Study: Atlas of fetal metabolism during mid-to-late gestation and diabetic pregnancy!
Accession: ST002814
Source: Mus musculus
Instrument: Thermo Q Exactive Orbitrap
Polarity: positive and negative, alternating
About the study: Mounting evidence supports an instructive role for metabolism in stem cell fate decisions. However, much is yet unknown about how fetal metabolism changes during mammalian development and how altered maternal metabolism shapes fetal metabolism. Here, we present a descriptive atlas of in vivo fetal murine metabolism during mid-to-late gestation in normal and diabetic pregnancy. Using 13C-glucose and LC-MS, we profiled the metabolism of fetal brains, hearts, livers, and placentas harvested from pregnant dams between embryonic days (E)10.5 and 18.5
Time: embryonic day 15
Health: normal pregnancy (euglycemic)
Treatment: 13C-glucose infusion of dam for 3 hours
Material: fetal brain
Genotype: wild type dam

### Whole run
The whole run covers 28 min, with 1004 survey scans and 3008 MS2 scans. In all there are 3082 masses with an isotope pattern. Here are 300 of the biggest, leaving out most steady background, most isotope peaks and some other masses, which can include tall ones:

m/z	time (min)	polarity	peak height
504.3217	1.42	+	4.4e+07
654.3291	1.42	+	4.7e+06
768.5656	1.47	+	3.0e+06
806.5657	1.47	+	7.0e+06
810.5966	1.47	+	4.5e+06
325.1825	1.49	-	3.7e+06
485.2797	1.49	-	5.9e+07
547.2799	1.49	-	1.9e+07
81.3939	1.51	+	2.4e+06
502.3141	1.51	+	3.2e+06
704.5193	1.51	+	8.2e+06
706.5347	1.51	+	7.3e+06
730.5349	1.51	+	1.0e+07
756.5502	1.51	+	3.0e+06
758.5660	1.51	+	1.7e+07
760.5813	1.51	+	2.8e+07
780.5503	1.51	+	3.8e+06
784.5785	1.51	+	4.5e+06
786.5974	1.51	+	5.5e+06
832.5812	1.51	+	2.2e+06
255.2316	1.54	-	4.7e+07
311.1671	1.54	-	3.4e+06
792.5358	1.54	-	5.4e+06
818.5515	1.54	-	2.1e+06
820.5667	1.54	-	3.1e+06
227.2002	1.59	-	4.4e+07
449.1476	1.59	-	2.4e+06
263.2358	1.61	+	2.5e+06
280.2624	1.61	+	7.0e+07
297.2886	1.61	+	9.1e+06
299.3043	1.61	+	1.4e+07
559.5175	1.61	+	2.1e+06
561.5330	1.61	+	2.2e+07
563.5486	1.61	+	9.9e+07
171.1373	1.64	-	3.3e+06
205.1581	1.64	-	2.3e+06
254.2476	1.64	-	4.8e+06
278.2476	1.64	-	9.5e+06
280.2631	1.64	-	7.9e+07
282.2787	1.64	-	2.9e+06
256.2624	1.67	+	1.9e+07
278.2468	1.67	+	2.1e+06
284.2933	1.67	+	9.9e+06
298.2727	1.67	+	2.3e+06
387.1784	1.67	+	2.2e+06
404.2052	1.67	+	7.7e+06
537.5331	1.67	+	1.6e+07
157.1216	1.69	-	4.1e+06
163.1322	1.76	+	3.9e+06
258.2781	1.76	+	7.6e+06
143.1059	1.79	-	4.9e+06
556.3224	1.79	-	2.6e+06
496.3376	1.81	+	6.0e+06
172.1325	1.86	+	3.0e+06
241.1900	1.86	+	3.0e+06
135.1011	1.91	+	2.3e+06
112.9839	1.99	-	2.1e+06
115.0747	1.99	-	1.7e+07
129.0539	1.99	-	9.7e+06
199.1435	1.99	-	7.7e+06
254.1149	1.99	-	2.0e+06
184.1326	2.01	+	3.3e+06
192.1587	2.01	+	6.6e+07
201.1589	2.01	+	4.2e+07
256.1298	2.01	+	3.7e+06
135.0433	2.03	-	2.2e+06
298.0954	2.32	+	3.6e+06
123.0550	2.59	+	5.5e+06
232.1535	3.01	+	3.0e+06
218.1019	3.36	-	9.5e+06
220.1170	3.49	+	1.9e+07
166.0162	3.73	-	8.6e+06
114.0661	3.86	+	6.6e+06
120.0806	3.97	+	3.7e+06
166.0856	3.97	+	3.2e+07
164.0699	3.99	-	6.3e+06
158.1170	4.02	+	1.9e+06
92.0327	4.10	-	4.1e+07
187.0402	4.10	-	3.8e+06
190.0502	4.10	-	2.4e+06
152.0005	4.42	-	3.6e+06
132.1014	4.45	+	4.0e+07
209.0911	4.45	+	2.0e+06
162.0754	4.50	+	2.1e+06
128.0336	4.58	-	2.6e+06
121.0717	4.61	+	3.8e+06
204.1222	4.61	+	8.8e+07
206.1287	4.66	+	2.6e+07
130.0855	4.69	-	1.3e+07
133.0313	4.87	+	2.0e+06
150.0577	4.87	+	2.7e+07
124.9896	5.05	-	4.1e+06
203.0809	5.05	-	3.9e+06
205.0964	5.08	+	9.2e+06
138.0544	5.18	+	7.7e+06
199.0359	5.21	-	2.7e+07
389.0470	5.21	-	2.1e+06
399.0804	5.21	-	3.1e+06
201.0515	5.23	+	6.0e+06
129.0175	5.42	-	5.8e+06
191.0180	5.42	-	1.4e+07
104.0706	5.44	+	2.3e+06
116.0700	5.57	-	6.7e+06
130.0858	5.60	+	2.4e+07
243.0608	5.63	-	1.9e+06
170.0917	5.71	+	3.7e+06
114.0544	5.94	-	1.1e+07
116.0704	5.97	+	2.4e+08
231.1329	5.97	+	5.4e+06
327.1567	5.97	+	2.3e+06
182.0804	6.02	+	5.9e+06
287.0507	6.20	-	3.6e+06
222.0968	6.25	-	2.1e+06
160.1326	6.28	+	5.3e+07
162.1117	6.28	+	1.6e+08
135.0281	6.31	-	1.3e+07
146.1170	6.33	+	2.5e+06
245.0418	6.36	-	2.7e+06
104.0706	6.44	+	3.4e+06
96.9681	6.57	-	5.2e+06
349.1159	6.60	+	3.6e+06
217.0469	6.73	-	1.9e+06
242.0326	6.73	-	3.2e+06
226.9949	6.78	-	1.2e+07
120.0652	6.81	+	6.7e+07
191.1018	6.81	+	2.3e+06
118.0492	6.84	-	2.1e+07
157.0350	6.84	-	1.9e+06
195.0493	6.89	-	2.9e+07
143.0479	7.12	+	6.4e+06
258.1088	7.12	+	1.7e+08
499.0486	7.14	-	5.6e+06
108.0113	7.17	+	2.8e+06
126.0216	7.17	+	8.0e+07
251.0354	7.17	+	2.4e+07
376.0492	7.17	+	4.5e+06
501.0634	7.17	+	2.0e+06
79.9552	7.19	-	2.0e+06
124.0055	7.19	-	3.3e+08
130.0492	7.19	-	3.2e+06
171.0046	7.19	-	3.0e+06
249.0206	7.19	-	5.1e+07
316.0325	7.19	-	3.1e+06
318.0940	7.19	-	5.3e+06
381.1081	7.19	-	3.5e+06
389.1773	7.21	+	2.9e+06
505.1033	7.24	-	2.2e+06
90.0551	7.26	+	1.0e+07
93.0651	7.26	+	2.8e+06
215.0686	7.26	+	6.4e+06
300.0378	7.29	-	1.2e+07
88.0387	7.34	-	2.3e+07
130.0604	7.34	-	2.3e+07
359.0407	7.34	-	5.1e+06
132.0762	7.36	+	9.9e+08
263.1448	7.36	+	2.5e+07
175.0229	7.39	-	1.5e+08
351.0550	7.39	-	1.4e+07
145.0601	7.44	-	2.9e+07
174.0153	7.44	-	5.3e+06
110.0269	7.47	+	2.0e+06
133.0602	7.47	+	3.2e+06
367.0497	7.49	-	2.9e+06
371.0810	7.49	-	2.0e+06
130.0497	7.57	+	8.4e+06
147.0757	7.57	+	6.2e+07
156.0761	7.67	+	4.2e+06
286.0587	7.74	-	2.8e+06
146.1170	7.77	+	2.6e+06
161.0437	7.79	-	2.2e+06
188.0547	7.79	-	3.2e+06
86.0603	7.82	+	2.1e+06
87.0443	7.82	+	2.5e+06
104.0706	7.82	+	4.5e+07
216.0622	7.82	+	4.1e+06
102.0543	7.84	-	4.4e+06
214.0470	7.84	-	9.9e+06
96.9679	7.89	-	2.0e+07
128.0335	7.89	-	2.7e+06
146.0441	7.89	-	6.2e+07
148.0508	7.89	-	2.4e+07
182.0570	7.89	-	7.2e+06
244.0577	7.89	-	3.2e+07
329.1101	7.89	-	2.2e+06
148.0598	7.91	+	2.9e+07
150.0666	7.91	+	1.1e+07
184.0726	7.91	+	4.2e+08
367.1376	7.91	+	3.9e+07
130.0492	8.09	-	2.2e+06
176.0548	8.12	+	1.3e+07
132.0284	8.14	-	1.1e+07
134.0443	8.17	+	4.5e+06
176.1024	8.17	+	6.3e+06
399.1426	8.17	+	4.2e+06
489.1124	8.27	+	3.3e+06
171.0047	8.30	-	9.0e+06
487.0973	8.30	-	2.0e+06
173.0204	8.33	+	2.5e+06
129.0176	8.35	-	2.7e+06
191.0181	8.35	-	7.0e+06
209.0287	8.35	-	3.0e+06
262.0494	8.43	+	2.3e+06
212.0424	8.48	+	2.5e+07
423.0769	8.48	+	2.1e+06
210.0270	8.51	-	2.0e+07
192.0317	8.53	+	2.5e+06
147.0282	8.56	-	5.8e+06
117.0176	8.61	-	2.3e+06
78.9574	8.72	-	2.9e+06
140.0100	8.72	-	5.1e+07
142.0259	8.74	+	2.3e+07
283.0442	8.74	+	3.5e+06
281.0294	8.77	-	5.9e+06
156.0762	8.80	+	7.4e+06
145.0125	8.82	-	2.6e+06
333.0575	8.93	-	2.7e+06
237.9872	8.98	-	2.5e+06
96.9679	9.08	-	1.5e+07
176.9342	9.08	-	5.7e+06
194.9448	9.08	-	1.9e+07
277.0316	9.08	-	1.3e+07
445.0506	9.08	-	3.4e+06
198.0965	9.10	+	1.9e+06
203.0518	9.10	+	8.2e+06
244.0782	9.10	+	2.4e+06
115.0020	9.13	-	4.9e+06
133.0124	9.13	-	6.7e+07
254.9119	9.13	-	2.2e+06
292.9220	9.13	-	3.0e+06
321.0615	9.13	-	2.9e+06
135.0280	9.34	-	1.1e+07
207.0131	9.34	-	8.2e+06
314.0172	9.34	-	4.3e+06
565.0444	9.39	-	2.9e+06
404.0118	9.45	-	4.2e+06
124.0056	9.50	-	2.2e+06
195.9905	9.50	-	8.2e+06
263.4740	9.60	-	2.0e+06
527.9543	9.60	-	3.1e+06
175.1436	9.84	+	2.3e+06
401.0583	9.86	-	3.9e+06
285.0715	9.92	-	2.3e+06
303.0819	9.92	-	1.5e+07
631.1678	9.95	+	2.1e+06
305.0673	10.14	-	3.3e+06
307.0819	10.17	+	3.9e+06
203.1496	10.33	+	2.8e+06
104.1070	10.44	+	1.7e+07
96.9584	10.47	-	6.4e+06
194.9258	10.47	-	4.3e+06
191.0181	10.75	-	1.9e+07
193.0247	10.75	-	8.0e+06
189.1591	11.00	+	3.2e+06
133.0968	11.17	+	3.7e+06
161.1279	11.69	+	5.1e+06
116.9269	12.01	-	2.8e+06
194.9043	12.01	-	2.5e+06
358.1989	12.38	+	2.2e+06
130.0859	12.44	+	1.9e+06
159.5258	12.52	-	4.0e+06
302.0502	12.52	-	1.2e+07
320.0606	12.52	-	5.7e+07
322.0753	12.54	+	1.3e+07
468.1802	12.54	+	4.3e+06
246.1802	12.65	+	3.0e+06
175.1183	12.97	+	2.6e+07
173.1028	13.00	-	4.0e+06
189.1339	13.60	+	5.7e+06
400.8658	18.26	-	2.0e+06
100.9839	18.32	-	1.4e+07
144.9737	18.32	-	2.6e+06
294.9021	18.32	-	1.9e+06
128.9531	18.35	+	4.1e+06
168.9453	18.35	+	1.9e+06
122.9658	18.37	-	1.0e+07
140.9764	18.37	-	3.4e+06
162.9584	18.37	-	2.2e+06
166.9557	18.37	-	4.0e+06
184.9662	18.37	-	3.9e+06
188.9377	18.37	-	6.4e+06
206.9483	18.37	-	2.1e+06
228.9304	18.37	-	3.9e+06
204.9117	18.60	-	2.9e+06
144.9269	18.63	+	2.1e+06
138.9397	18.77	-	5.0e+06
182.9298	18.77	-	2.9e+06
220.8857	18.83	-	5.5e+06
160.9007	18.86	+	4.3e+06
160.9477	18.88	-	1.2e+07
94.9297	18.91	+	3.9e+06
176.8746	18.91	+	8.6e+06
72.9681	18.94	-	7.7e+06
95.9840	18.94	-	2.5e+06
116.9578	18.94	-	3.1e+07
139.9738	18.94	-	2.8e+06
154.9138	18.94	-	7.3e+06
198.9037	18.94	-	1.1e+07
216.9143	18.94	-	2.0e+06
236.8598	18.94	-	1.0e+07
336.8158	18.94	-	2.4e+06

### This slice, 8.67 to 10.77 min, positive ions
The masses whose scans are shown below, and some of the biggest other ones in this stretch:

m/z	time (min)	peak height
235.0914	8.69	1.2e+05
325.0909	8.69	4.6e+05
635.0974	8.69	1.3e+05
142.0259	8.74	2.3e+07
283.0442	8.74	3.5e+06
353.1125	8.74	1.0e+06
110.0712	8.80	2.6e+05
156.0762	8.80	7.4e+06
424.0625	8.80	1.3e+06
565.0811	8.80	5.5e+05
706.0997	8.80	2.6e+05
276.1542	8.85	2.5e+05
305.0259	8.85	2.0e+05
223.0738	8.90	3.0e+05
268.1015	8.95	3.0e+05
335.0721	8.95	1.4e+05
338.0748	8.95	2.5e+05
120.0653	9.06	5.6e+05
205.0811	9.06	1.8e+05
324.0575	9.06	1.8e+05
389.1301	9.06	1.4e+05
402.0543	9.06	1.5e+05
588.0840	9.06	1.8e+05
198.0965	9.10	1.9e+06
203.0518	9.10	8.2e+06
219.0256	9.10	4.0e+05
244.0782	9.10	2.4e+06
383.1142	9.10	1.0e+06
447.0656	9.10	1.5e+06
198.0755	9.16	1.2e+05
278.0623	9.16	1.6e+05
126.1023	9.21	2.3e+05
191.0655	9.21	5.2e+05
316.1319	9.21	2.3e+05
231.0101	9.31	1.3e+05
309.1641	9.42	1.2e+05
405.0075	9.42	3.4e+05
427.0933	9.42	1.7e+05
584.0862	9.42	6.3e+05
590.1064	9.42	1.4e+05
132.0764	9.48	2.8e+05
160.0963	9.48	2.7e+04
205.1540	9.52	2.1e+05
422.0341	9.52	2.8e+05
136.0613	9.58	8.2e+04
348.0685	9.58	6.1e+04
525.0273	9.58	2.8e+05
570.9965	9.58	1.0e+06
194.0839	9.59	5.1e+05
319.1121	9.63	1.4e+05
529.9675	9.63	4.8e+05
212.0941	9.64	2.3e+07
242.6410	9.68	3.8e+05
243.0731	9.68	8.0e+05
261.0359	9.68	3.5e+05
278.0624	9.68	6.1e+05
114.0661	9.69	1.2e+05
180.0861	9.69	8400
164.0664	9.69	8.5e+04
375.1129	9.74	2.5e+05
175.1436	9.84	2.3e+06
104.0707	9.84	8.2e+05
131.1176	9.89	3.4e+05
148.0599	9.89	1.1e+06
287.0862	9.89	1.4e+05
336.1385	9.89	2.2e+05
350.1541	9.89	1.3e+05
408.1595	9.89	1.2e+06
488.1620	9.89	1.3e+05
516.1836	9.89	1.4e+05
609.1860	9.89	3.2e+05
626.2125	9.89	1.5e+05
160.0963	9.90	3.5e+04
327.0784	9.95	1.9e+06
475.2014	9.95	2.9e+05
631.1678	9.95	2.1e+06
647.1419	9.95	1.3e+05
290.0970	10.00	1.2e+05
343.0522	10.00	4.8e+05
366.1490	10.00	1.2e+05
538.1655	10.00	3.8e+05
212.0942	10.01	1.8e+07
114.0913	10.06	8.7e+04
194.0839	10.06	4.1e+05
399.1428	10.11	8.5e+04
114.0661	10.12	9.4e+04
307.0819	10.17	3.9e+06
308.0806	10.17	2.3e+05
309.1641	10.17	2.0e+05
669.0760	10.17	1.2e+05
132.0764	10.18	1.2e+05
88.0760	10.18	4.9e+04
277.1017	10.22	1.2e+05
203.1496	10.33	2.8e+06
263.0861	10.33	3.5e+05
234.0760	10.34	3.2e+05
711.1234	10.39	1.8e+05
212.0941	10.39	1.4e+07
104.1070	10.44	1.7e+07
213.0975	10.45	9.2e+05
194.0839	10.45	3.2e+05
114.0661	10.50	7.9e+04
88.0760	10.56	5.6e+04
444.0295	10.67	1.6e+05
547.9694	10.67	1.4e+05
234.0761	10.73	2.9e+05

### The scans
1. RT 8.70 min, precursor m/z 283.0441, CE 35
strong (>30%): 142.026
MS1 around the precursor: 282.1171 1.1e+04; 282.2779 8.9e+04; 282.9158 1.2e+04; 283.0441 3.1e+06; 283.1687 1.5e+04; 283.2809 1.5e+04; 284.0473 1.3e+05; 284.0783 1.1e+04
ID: The ion is C4H17N2O8P2+. (p = 0.93).
Annotated peaks: 142.026: C2H9NO4P+ (C2H8NO4P lost)

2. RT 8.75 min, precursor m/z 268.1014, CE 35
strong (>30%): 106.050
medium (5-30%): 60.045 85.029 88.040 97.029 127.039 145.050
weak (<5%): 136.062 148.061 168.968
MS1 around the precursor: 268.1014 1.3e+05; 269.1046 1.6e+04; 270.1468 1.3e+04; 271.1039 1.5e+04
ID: Likely formula C9H17NO8 ([M+H]+, ion C9H18NO8+). (p = 0.98).
Ranked candidates for C9H17NO8 [M+H]+: O-(alpha-mannosyl)-serine, NC(COC1OC(CO)C(O)C(O)C1O)C(=O)O 0.15; O=C(O)C(CO)NC1OC(CO)C(O)C(O)C1O 0.15; something else 0.70
Annotated peaks: 148.061: C5H10NO4+ (C4H8O4 lost); 145.050: C6H9O4+ (C3H9NO4 lost); 127.039: C6H7O3+; 106.050: C3H8NO3+ (C6H10O5 lost); 97.029: C5H5O2+; 88.040: C3H6NO2+ (C6H12O6 lost); 85.029: C4H5O2+ (C5H13NO6 lost); 60.045: C2H6NO+

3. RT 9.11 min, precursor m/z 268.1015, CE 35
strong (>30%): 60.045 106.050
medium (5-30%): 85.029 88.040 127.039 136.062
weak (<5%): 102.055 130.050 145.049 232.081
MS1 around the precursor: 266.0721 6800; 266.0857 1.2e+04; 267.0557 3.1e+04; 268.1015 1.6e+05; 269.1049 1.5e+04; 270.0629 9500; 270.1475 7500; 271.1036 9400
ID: Likely formula C9H17NO8 ([M+H]+, ion C9H18NO8+). (p = 0.98).
Ranked candidates for C9H17NO8 [M+H]+: O-(alpha-mannosyl)-serine, NC(COC1OC(CO)C(O)C(O)C1O)C(=O)O 0.15; O=C(O)C(CO)NC1OC(CO)C(O)C(O)C1O 0.15; something else 0.70
Annotated peaks: 232.081: C9H14NO6+ (2 H2O lost); 145.049: C6H9O4+ (C3H9NO4 lost); 130.050: C5H8NO3+ (C4H10O5 lost); 127.039: C6H7O3+; 106.050: C3H8NO3+ (C6H10O5 lost); 102.055: C4H8NO2+ (C5H10O6 lost); 88.040: C3H6NO2+ (C6H12O6 lost); 85.029: C4H5O2+ (C5H13NO6 lost); 60.045: C2H6NO+

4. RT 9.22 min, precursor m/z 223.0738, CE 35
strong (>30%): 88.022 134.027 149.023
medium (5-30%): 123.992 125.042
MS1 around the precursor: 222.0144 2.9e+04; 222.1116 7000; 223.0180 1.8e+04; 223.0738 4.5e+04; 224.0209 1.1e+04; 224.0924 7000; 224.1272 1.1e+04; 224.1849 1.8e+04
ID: [M+H]+ of C7H14N2O4S: Cystathionine, NC(CCSCC(N)C(=O)O)C(=O)O. (p = 0.91). Likely class: Carboxylic acids and derivatives.
Ranked candidates for C7H14N2O4S [M+H]+: Cystathionine, NC(CCSCC(N)C(=O)O)C(=O)O 0.91; something else 0.09
Annotated peaks: 134.027: C4H8NO2S+ (C3H7NO2 lost); 88.022: C3H6NS+ (C4H9NO4 lost)

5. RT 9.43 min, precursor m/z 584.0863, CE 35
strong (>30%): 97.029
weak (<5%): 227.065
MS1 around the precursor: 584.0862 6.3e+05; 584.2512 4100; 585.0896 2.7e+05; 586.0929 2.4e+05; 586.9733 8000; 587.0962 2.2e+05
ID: Uridine diphosphate glucose, C15H24N2O17P2, [M+NH4]+, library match (level 2). SMILES O(P(=O)(O)OCC1OC(n2ccc(O)nc2=O)C(O)C1O)P(=O)(O)OC1OC(CO)C(O)C(O)C1O A positional isomer or stereoisomer could give the same spectrum. Belongs to Pyrimidine nucleotides.
Annotated peaks: 227.065: C9H11N2O5+; 97.029: C5H5O2+

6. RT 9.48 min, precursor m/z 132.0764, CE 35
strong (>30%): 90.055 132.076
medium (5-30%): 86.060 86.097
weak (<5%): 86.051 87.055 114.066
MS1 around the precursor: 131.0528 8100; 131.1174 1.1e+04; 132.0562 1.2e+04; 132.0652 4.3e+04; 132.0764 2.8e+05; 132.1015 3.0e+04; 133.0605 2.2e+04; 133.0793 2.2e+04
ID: Tentatively Creatine, CN(CC(=O)O)C(=N)N (C4H9N3O2, [M+H]+). (p = 0.68). Likely class: Carboxylic acids and derivatives.
Ranked candidates for C4H9N3O2 [M+H]+: Creatine, CN(CC(=O)O)C(=N)N 0.68; something else 0.32
Annotated peaks: 132.076: precursor; 90.055: C3H8NO2+ (CH2N2 lost)

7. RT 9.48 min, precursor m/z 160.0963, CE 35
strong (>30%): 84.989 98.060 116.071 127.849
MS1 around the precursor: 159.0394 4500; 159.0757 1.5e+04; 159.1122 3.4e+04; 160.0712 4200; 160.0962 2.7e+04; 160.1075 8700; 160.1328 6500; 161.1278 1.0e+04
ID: Likely formula C7H13NO3 ([M+H]+, ion C7H14NO3+). (p = 0.78).
Ranked candidates for C7H13NO3 [M+H]+: 8-azabicyclo[3.2.1]octane-1,2,7-triol, OC1CCC2CC(O)C1(O)N2 0.22; something else 0.78
Annotated peaks: 116.071: C5H10NO2+ (C2H4O lost); 98.060: C5H8NO+ (C2H6O2 lost)

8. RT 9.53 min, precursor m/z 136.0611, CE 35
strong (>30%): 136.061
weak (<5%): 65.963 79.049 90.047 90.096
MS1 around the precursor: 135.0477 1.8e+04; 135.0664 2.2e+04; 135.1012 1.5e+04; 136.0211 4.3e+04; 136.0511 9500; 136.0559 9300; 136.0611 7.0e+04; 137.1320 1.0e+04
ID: Tentative composition C5H6N5+. May be an in-source fragment.

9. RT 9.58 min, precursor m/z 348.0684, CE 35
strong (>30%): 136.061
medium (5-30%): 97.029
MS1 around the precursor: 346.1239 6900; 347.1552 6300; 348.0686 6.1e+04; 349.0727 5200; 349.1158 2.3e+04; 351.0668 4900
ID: [M+H]+ of C10H14N5O7P: adenosine 5'-monophosphate, Nc1ncnc2c1ncn2C1OC(COP(=O)(O)O)C(O)C1O, or an isomer much like it. (p = 0.93). Likely class: Purine nucleotides.
Ranked candidates for C10H14N5O7P [M+H]+: adenosine 5'-monophosphate, Nc1ncnc2c1ncn2C1OC(COP(=O)(O)O)C(O)C1O 0.39; 2'-Adenylic acid, Nc1ncnc2c1ncn2C1OC(CO)C(O)C1OP(=O)(O)O 0.05; 3'-AMP, Nc1ncnc2c1ncn2C1OC(CO)C(OP(=O)(O)O)C1O 0.04; 7-(5-O-phosphono-ribofuranosyl)-7H-purin-2-amine, N=c1nc2ncn(C3OC(COP(=O)(O)O)C(O)C3O)c2c[nH]1 0.03; something else 0.49
Annotated peaks: 136.061: C5H6N5+; 97.029: C5H5O2+

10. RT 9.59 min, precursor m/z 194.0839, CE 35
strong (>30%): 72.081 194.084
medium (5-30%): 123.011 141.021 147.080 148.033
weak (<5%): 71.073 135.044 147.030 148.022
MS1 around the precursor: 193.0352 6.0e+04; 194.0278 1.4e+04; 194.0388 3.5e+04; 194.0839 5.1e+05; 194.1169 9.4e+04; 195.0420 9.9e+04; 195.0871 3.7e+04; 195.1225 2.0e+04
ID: Tentative composition C7H16NO3S+. (p = 0.77).
Annotated peaks: 194.084: precursor; 123.011: C3H7O3S+ (C4H9N lost); 72.081: C4H10N+ (C3H6O3S lost)

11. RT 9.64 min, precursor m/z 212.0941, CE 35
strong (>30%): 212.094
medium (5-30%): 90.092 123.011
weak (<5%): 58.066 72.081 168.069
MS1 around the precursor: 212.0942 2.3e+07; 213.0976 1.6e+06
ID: The ion is C7H18NO4S+. (p = 1.00). Likely class: Organic sulfonic acids and derivatives.
Annotated peaks: 212.094: precursor; 168.069: C5H14NO3S+ (C2H4O lost); 123.011: C3H7O3S+ (C4H11NO lost); 90.092: C4H12NO+ (C3H6O3S lost); 72.081: C4H10N+ (C3H8O4S lost); 58.066: C3H8N+ (C4H10O4S lost)

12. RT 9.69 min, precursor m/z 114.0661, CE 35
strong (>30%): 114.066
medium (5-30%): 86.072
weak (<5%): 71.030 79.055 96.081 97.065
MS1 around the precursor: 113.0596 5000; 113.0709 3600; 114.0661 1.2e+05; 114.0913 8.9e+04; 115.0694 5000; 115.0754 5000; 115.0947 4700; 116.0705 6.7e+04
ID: [M+H]+ of C4H7N3O; a weak lead is Creatinine, CN1CC(=O)NC1=N or something close to it.

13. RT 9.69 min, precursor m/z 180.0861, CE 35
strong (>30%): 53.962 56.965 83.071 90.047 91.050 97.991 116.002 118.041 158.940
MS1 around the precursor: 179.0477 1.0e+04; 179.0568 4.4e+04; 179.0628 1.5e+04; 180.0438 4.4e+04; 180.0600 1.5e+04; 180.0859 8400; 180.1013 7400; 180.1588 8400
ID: Tentative composition C6H14NO5+. A better scan would help confirm this. Much of the strong signal is not assigned to this ion. The spectrum may be mixed.

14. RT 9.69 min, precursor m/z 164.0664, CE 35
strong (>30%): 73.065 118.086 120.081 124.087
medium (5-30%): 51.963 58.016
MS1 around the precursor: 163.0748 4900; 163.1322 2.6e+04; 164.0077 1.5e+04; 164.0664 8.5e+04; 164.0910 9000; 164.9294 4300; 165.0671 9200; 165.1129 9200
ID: No confident match or formula.

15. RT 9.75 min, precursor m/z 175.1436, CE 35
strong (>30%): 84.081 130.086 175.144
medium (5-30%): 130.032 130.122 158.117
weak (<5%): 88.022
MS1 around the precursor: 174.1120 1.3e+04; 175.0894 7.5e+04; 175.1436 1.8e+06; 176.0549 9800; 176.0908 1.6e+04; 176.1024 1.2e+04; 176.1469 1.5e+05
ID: Likely formula C8H18N2O2 ([M+H]+, ion C8H19N2O2+). (p = 0.81). Likely class: Carboxylic acids and derivatives.
Ranked candidates for C8H18N2O2 [M+H]+: N6,N6-Dimethyllysine, CN(C)CCCCC(N)C(=O)O 0.38; 2-amino-6-(ethylamino)hexanoic acid, CCNCCCCC(N)C(=O)O 0.05; something else 0.57
Annotated peaks: 175.144: precursor; 158.117: C8H16NO2+ (NH3 lost); 130.122: C7H16NO+ (CH3NO lost); 130.086: C6H12NO2+ (C2H7N lost); 84.081: C5H10N+ (C3H9NO2 lost)

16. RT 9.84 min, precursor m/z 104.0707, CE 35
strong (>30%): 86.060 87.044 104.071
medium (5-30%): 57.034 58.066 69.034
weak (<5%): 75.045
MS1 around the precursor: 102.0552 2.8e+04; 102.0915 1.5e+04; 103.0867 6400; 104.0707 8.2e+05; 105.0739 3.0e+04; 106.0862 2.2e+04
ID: The ion is C4H10NO2+. (p = 1.00).
Annotated peaks: 104.071: precursor; 87.044: C4H7O2+ (NH3 lost); 86.060: C4H8NO+ (H2O lost); 75.045: C3H7O2+ (CH3N lost); 69.034: C4H5O+ (H2O + NH3 lost); 58.066: C3H8N+ (CH2O2 lost); 57.034: C3H5O+ (CH5NO lost)

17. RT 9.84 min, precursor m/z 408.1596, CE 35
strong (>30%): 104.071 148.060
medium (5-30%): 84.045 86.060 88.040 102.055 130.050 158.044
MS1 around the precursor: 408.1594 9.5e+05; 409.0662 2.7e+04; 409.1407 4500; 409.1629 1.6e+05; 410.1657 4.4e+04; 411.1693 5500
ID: Tentative formulas, best first: C15H26N3O10+ 0.80. The first would be C15H25N3O10 as [M+H]+. Assuming C15H26N3O10+: assigned product ions: 158.044 C6H8NO4+, 148.060 C5H10NO4+, 130.050 C5H8NO3+, 104.071 C4H10NO2+, 102.055 C4H8NO2+, 88.040 C3H6NO2+, 86.060 C4H8NO+, 84.045 C4H6NO+.

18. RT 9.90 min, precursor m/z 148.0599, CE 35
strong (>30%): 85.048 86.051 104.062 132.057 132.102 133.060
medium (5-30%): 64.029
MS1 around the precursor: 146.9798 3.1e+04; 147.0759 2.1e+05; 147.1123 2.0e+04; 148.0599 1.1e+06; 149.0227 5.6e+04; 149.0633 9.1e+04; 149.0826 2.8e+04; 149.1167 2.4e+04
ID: The ion is C5H10NO4+. Much of the strong signal is not assigned to this ion.

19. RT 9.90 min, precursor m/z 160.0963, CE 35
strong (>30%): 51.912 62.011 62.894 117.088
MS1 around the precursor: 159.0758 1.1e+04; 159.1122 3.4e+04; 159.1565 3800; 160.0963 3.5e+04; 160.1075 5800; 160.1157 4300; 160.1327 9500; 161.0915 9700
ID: Tentative composition C7H14NO3+. Much of the strong signal is not assigned to this ion.

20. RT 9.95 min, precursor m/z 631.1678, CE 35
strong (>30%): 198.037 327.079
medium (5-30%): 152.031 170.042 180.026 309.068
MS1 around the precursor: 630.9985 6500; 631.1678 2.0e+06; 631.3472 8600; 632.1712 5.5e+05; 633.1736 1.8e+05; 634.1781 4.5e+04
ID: The ion is C22H32N4NaO16+. (p = 0.98).
Annotated peaks: 180.026: C6H7NNaO4+; 170.042: C5H9NNaO4+; 152.031: C5H7NNaO3+

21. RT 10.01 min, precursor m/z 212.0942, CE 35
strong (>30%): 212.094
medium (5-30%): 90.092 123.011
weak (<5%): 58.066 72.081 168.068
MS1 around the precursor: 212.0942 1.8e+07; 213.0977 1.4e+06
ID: The ion is C7H18NO4S+. (p = 1.00). Likely class: Organic sulfonic acids and derivatives.
Annotated peaks: 212.094: precursor; 168.068: C5H14NO3S+ (C2H4O lost); 123.011: C3H7O3S+ (C4H11NO lost); 90.092: C4H12NO+ (C3H6O3S lost); 72.081: C4H10N+ (C3H8O4S lost); 58.066: C3H8N+ (C4H10O4S lost)

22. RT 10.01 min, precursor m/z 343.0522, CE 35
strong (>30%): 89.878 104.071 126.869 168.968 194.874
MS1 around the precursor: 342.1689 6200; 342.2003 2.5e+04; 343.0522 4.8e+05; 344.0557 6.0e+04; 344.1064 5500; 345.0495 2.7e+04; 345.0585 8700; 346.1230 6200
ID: Likely inorganic or metal-containing ion. (p = 0.65)

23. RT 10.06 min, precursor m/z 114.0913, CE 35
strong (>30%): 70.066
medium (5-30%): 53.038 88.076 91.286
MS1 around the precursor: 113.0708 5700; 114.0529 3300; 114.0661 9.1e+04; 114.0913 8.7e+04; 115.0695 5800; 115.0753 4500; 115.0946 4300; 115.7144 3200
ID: Likely formula C6H11NO ([M+H]+, ion C6H12NO+). (p = 0.72) The spectrum may be mixed.
Ranked candidates for C6H11NO [M+H]+: 2,4,5-trimethyl-2,5-dihydro-1,3-oxazole, CC1=NC(C)OC1C 0.18; something else 0.82
Annotated peaks: 88.076: C4H10NO+ (C2H2 lost); 70.066: C4H8N+ (C2H4O lost); 53.038: C4H5+ (C2H7NO lost)

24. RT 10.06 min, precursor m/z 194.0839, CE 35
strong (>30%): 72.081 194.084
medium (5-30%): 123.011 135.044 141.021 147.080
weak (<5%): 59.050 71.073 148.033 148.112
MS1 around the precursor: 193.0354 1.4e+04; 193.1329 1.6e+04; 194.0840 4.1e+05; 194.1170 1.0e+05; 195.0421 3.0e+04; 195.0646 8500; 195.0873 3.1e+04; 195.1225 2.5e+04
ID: Tentative composition C7H16NO3S+. (p = 0.77).
Annotated peaks: 194.084: precursor; 123.011: C3H7O3S+ (C4H9N lost); 72.081: C4H10N+ (C3H6O3S lost)

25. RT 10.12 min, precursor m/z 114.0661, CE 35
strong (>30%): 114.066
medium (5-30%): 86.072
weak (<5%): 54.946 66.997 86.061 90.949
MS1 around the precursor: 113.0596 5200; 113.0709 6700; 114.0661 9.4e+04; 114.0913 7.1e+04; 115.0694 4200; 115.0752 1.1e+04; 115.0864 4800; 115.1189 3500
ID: Tentative composition C4H8N3O+.

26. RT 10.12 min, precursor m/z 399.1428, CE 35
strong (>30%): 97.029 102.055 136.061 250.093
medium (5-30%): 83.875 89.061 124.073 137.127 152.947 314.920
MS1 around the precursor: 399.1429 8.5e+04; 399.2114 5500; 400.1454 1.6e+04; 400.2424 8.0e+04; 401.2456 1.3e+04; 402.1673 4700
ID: The ion is C15H23N6O5S+. (p = 1.00). Likely class: 5'-deoxyribonucleosides.
Annotated peaks: 250.093: C10H12N5O3+ (C5H11NO2S lost); 102.055: C4H8NO2+; 97.029: C5H5O2+

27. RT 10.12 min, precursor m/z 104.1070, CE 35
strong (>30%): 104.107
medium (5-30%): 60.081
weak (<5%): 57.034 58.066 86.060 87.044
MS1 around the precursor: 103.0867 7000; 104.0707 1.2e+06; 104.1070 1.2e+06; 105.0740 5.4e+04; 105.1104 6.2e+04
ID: Likely Choline, C[N+](C)(C)CCO (C5H14NO, [M]+). (p = 0.89) Likely class: Organonitrogen compounds. The spectrum may be mixed.
Ranked candidates for C5H14NO [M]+: Choline, C[N+](C)(C)CCO 0.89; something else 0.11
Annotated peaks: 104.107: precursor; 60.081: C3H10N+ protonated trimethylamine; 58.066: C3H8N+ dimethyliminium; 57.034: C3H5O+

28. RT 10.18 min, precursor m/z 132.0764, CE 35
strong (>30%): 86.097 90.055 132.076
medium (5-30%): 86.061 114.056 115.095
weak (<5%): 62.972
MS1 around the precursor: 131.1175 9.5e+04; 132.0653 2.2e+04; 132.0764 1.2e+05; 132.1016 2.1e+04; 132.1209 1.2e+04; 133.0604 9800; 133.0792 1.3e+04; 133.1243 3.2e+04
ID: Tentatively Creatine, CN(CC(=O)O)C(=N)N (C4H9N3O2, [M+H]+). (p = 0.67). Likely class: Carboxylic acids and derivatives.
Ranked candidates for C4H9N3O2 [M+H]+: Creatine, CN(CC(=O)O)C(=N)N 0.67; something else 0.33
Annotated peaks: 132.076: precursor; 90.055: C3H8NO2+ (CH2N2 lost)

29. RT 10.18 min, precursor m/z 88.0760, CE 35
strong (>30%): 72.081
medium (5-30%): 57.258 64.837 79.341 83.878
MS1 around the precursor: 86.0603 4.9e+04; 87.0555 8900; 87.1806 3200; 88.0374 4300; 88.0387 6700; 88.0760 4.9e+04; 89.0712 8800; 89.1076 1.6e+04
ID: Tentative composition C4H10NO+.

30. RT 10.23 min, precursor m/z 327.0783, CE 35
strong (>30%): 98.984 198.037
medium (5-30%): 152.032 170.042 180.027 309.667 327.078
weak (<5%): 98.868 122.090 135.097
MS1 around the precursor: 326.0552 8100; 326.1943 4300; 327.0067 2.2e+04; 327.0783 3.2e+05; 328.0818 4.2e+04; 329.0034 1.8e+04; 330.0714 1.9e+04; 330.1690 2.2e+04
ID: This mass peaks at the same time as that of scan 20, which has this ion among its fragments, so it may be a piece broken off in the ion source. From this scan alone: Likely formula C11H16N2O8 ([M+Na]+, ion C11H16N2NaO8+). (p = 0.99).
Ranked candidates for C11H16N2O8 [M+Na]+: spaglumic acid, CC(=O)NC(CC(=O)O)C(=O)NC(CCC(=O)O)C(=O)O 0.10; CC(=O)NC(CC(=O)NC(CCC(=O)O)C(=O)O)C(=O)O 0.06; O=CNC(CCC(=O)O)C(=O)NC(CCC(=O)O)C(=O)O (in silico) 0.05; something else 0.79
Annotated peaks: 327.078: precursor; 198.037: C6H9NNaO5+ (C5H7NO3 lost); 180.027: C6H7NNaO4+ (C5H9NO4 lost); 170.042: C5H9NNaO4+ (C6H7NO4 lost); 152.032: C5H7NNaO3+ (C6H9NO5 lost)

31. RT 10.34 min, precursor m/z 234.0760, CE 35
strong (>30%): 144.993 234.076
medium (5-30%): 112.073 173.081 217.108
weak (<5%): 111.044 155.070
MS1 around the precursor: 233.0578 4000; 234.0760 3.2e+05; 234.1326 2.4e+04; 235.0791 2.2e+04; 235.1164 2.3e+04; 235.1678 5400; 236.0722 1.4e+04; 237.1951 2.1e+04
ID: Tentatively C[N+](C)(CCO)CCCS(=O)(=O)[O-] (C7H17NO4S, [M+Na]+). (p = 0.59). Likely class: Organic sulfonic acids and derivatives.
Ranked candidates for C7H17NO4S [M+Na]+: C[N+](C)(CCO)CCCS(=O)(=O)[O-] 0.59; something else 0.41
Annotated peaks: 234.076: precursor; 144.993: C3H6NaO3S+ (C4H11NO lost); 112.073: C4H11NNaO+ (C3H6O3S lost)

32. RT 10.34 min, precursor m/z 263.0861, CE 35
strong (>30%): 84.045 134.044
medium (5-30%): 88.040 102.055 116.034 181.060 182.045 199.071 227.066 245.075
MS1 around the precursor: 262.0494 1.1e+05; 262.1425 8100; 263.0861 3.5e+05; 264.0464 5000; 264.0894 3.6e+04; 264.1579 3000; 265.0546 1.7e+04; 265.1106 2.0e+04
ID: [M+H]+ of C9H14N2O7; probably NC(CCC(=O)O)C(=O)NC(CC(=O)O)C(=O)O or a near isomer. (p = 0.70). Likely class: Carboxylic acids and derivatives.
Annotated peaks: 245.075: C9H13N2O6+ (H2O lost); 227.066: C9H11N2O5+ (2 H2O lost); 199.071: C8H11N2O4+ (CH2O2 + H2O lost); 182.045: C8H8NO4+; 181.060: C8H9N2O3+; 134.044: C4H8NO4+ (C5H7NO3 lost); 116.034: C4H6NO3+ (C5H9NO4 lost); 102.055: C4H8NO2+ (C5H7NO5 lost); 88.040: C3H6NO2+ (C6H9NO5 lost); 84.045: C4H6NO+ (C5H9NO6 lost)

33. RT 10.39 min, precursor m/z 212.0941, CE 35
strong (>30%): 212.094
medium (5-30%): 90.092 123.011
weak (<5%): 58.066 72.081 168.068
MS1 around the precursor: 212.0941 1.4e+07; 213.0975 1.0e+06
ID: The ion is C7H18NO4S+. (p = 1.00). Likely class: Organic sulfonic acids and derivatives.
Annotated peaks: 212.094: precursor; 168.068: C5H14NO3S+ (C2H4O lost); 123.011: C3H7O3S+ (C4H11NO lost); 90.092: C4H12NO+ (C3H6O3S lost); 72.081: C4H10N+ (C3H8O4S lost); 58.066: C3H8N+ (C4H10O4S lost)

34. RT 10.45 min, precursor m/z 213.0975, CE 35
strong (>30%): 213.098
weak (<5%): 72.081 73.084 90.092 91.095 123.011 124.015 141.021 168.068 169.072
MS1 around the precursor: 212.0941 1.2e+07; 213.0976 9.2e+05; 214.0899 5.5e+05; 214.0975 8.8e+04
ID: The ion is C7H18NO4S+. The selected precursor is its M+1 isotope peak.

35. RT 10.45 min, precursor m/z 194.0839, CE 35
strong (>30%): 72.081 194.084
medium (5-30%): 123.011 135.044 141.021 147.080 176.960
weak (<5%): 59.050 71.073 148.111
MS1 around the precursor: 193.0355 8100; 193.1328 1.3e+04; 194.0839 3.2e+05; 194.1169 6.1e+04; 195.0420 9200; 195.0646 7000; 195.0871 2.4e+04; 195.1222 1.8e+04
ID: Tentative composition C7H16NO3S+. (p = 0.77).
Annotated peaks: 194.084: precursor; 123.011: C3H7O3S+ (C4H9N lost); 72.081: C4H10N+ (C3H6O3S lost)

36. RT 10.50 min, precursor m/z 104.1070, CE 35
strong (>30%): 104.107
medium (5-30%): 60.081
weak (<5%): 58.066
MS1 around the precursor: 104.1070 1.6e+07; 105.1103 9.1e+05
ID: Tentative composition C5H14NO+. (p = 0.70).
Annotated peaks: 104.107: precursor; 60.081: C3H10N+ (C2H4O lost); 58.066: C3H8N+ (C2H6O lost)

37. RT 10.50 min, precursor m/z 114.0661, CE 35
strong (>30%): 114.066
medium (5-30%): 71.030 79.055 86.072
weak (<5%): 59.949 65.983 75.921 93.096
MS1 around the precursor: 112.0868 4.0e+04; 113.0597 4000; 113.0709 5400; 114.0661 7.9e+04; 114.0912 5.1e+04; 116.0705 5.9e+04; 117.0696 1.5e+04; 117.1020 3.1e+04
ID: The ion is C4H8N3O+. A better scan would help confirm this.

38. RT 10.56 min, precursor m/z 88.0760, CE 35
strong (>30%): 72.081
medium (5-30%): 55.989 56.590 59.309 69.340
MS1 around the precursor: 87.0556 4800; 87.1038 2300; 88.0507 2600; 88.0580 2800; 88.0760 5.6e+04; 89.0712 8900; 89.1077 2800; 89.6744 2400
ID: The ion is C4H10NO+.

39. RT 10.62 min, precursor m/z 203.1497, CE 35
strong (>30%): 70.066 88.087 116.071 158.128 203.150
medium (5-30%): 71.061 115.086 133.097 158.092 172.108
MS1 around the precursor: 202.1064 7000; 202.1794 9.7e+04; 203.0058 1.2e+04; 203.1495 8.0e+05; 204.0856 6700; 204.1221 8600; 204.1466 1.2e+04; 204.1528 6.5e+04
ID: Tentatively Symmetric dimethylarginine, CN=C(NC)NCCCC(N)C(=O)O (C8H18N4O2, [M+H]+). (p = 0.53). Likely class: Carboxylic acids and derivatives.
Ranked candidates for C8H18N4O2 [M+H]+: Symmetric dimethylarginine, CN=C(NC)NCCCC(N)C(=O)O 0.53; N,N-dimethylarginine, [H]N=C(NCCCC(N)C(=O)O)N(C)C 0.12; something else 0.35
Annotated peaks: 203.150: precursor; 172.108: C7H14N3O2+ (CH5N lost); 158.128: C7H16N3O+ (CH3NO lost); 158.092: C6H12N3O2+ (C2H7N lost); 133.097: C5H13N2O2+ (C3H6N2 lost); 116.071: C5H10NO2+ (C3H9N3 lost); 115.086: C5H11N2O+ (C3H8N2O lost); 88.087: C3H10N3+ (C5H9NO2 lost); 71.061: C3H7N2+ (C5H12N2O2 lost); 70.066: C4H8N+ (C4H11N3O2 lost)

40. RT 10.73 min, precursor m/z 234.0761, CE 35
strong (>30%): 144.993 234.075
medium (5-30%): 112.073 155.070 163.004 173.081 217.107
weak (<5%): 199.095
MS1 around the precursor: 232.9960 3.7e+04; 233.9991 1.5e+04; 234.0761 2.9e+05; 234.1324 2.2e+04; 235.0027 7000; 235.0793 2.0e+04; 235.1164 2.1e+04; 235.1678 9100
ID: Tentatively C[N+](C)(CCO)CCCS(=O)(=O)[O-] (C7H17NO4S, [M+Na]+). (p = 0.58). Likely class: Organic sulfonic acids and derivatives.
Ranked candidates for C7H17NO4S [M+Na]+: C[N+](C)(CCO)CCCS(=O)(=O)[O-] 0.58; something else 0.42
Annotated peaks: 234.075: precursor; 163.004: C3H8NaO4S+ (C4H9N lost); 144.993: C3H6NaO3S+ (C4H11NO lost); 112.073: C4H11NNaO+ (C3H6O3S lost)

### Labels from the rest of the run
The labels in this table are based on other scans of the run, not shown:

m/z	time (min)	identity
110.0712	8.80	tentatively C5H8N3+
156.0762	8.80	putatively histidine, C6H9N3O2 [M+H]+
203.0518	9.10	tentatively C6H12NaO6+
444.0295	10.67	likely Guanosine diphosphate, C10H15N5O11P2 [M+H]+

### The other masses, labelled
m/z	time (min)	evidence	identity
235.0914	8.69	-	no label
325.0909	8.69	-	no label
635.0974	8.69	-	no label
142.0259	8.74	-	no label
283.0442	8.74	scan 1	C4H17N2O8P2+
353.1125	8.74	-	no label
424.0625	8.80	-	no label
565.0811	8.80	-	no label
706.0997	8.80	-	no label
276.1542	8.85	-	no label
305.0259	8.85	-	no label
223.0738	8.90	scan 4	Cystathionine, C7H14N2O4S [M+H]+
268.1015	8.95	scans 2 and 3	probably C9H17NO8 [M+H]+
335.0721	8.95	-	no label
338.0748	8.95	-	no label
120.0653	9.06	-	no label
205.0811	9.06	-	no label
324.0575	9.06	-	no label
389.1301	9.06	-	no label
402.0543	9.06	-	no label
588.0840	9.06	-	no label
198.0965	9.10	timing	probably [M+NH4]+ of the molecule that gives 203.0518 (tentatively C6H12O6)
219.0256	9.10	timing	probably [M+K]+ of the molecule that gives 203.0518 (tentatively C6H12O6)
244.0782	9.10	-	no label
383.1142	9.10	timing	probably [2M+Na]+ of the molecule that gives 203.0518 (tentatively C6H12O6)
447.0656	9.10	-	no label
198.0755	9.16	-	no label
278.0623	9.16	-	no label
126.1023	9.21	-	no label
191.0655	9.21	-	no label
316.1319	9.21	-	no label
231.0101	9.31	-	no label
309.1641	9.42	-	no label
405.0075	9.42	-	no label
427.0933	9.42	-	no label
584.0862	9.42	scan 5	putatively Uridine diphosphate glucose or an isomer, C15H24N2O17P2 [M+NH4]+
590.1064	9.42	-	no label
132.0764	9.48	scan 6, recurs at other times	tentatively Creatine, C4H9N3O2 [M+H]+ (perhaps background, or a peak's tail)
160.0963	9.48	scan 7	probably C7H13NO3 [M+H]+
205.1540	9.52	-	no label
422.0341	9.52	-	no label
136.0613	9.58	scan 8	tentatively C5H6N5+
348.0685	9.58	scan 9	adenosine 5'-monophosphate or an isomer, C10H14N5O7P [M+H]+
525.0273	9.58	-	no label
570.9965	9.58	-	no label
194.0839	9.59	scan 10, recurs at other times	tentatively C7H16NO3S+ (perhaps background, or a peak's tail)
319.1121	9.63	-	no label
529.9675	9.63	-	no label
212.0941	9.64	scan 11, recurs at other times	C7H18NO4S+ (perhaps background, or a peak's tail)
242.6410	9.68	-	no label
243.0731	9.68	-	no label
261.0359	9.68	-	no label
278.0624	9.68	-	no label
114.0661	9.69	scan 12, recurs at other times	tentatively Creatinine or an isomer, C4H7N3O [M+H]+ (perhaps background, or a peak's tail)
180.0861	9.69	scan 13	tentatively C6H14NO5+ (the spectrum may be mixed)
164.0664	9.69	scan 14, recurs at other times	no label (perhaps background, or a peak's tail)
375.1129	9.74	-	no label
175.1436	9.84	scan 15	probably C8H18N2O2 [M+H]+
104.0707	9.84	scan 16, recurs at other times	C4H10NO2+ (perhaps background, or a peak's tail)
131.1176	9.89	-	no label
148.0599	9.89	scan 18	probably C5H10NO4+ (the spectrum may be mixed)
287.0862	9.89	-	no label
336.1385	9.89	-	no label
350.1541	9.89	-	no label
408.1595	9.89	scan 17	no label
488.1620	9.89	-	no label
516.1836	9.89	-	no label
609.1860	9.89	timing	probably [2M+H]+ of the molecule that gives 327.0784 (C11H16N2O8)
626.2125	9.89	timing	probably [2M+NH4]+ of the molecule that gives 327.0784 (C11H16N2O8)
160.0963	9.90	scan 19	tentatively C7H14NO3+ (the spectrum may be mixed)
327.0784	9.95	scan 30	probably C11H16N2O8 [M+Na]+
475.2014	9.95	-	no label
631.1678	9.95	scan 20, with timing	probably [2M+Na]+ of the molecule that gives 327.0784 (C11H16N2O8)
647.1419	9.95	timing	probably [2M+K]+ of the molecule that gives 327.0784 (C11H16N2O8)
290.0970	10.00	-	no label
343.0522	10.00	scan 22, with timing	probably [M+K]+ of the molecule that gives 327.0784 (C11H16N2O8)
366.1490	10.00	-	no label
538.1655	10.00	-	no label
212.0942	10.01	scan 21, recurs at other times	C7H18NO4S+ (perhaps background, or a peak's tail)
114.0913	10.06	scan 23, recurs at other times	probably C6H11NO [M+H]+ (the spectrum may be mixed) (perhaps background, or a peak's tail)
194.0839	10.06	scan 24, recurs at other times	tentatively C7H16NO3S+ (perhaps background, or a peak's tail)
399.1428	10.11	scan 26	C15H23N6O5S+
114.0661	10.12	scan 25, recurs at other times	tentatively C4H8N3O+ (perhaps background, or a peak's tail)
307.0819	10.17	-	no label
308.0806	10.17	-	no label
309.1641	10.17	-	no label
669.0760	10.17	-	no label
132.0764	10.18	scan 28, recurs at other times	tentatively Creatine, C4H9N3O2 [M+H]+ (perhaps background, or a peak's tail)
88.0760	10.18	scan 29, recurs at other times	tentatively C4H10NO+ (perhaps background, or a peak's tail)
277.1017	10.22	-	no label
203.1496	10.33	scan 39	tentatively Symmetric dimethylarginine, C8H18N4O2 [M+H]+
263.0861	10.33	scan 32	likely NC(CCC(=O)O)C(=O)NC(CC(=O)O)C(=O)O or an isomer, C9H14N2O7 [M+H]+
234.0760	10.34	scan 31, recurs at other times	tentatively C[N+](C)(CCO)CCCS(=O)(=O)[O-], C7H17NO4S [M+Na]+, usually a lab contaminant (perhaps background, or a peak's tail)
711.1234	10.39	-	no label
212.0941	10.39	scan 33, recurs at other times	C7H18NO4S+ (perhaps background, or a peak's tail)
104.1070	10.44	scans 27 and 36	likely Choline, C5H14NO [M]+ (the spectrum may be mixed)
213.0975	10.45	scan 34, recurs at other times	perhaps an isotope peak of C7H18NO4S+ (perhaps background, or a peak's tail)
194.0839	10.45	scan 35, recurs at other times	tentatively C7H16NO3S+ (perhaps background, or a peak's tail)
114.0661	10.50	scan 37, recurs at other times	probably C4H8N3O+ (perhaps background, or a peak's tail)
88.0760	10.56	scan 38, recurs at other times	probably C4H10NO+ (perhaps background, or a peak's tail)
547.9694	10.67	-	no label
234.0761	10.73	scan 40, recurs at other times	tentatively C[N+](C)(CCO)CCCS(=O)(=O)[O-], C7H17NO4S [M+Na]+, usually a lab contaminant (perhaps background, or a peak's tail)

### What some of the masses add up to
- At 9.10 min, 4 masses probably come from one molecule, C6H12O6: 203.0518 [M+Na]+, 198.0965 [M+NH4]+, 219.0256 [M+K]+ and 383.1142 [2M+Na]+.
- At 9.95 min, 6 masses probably come from one molecule, C11H16N2O8: 327.0784 [M+Na]+, 343.0522 [M+K]+, 609.1860 [2M+H]+, 631.1678 [2M+Na]+, 626.2125 [2M+NH4]+ and 647.1419 [2M+K]+.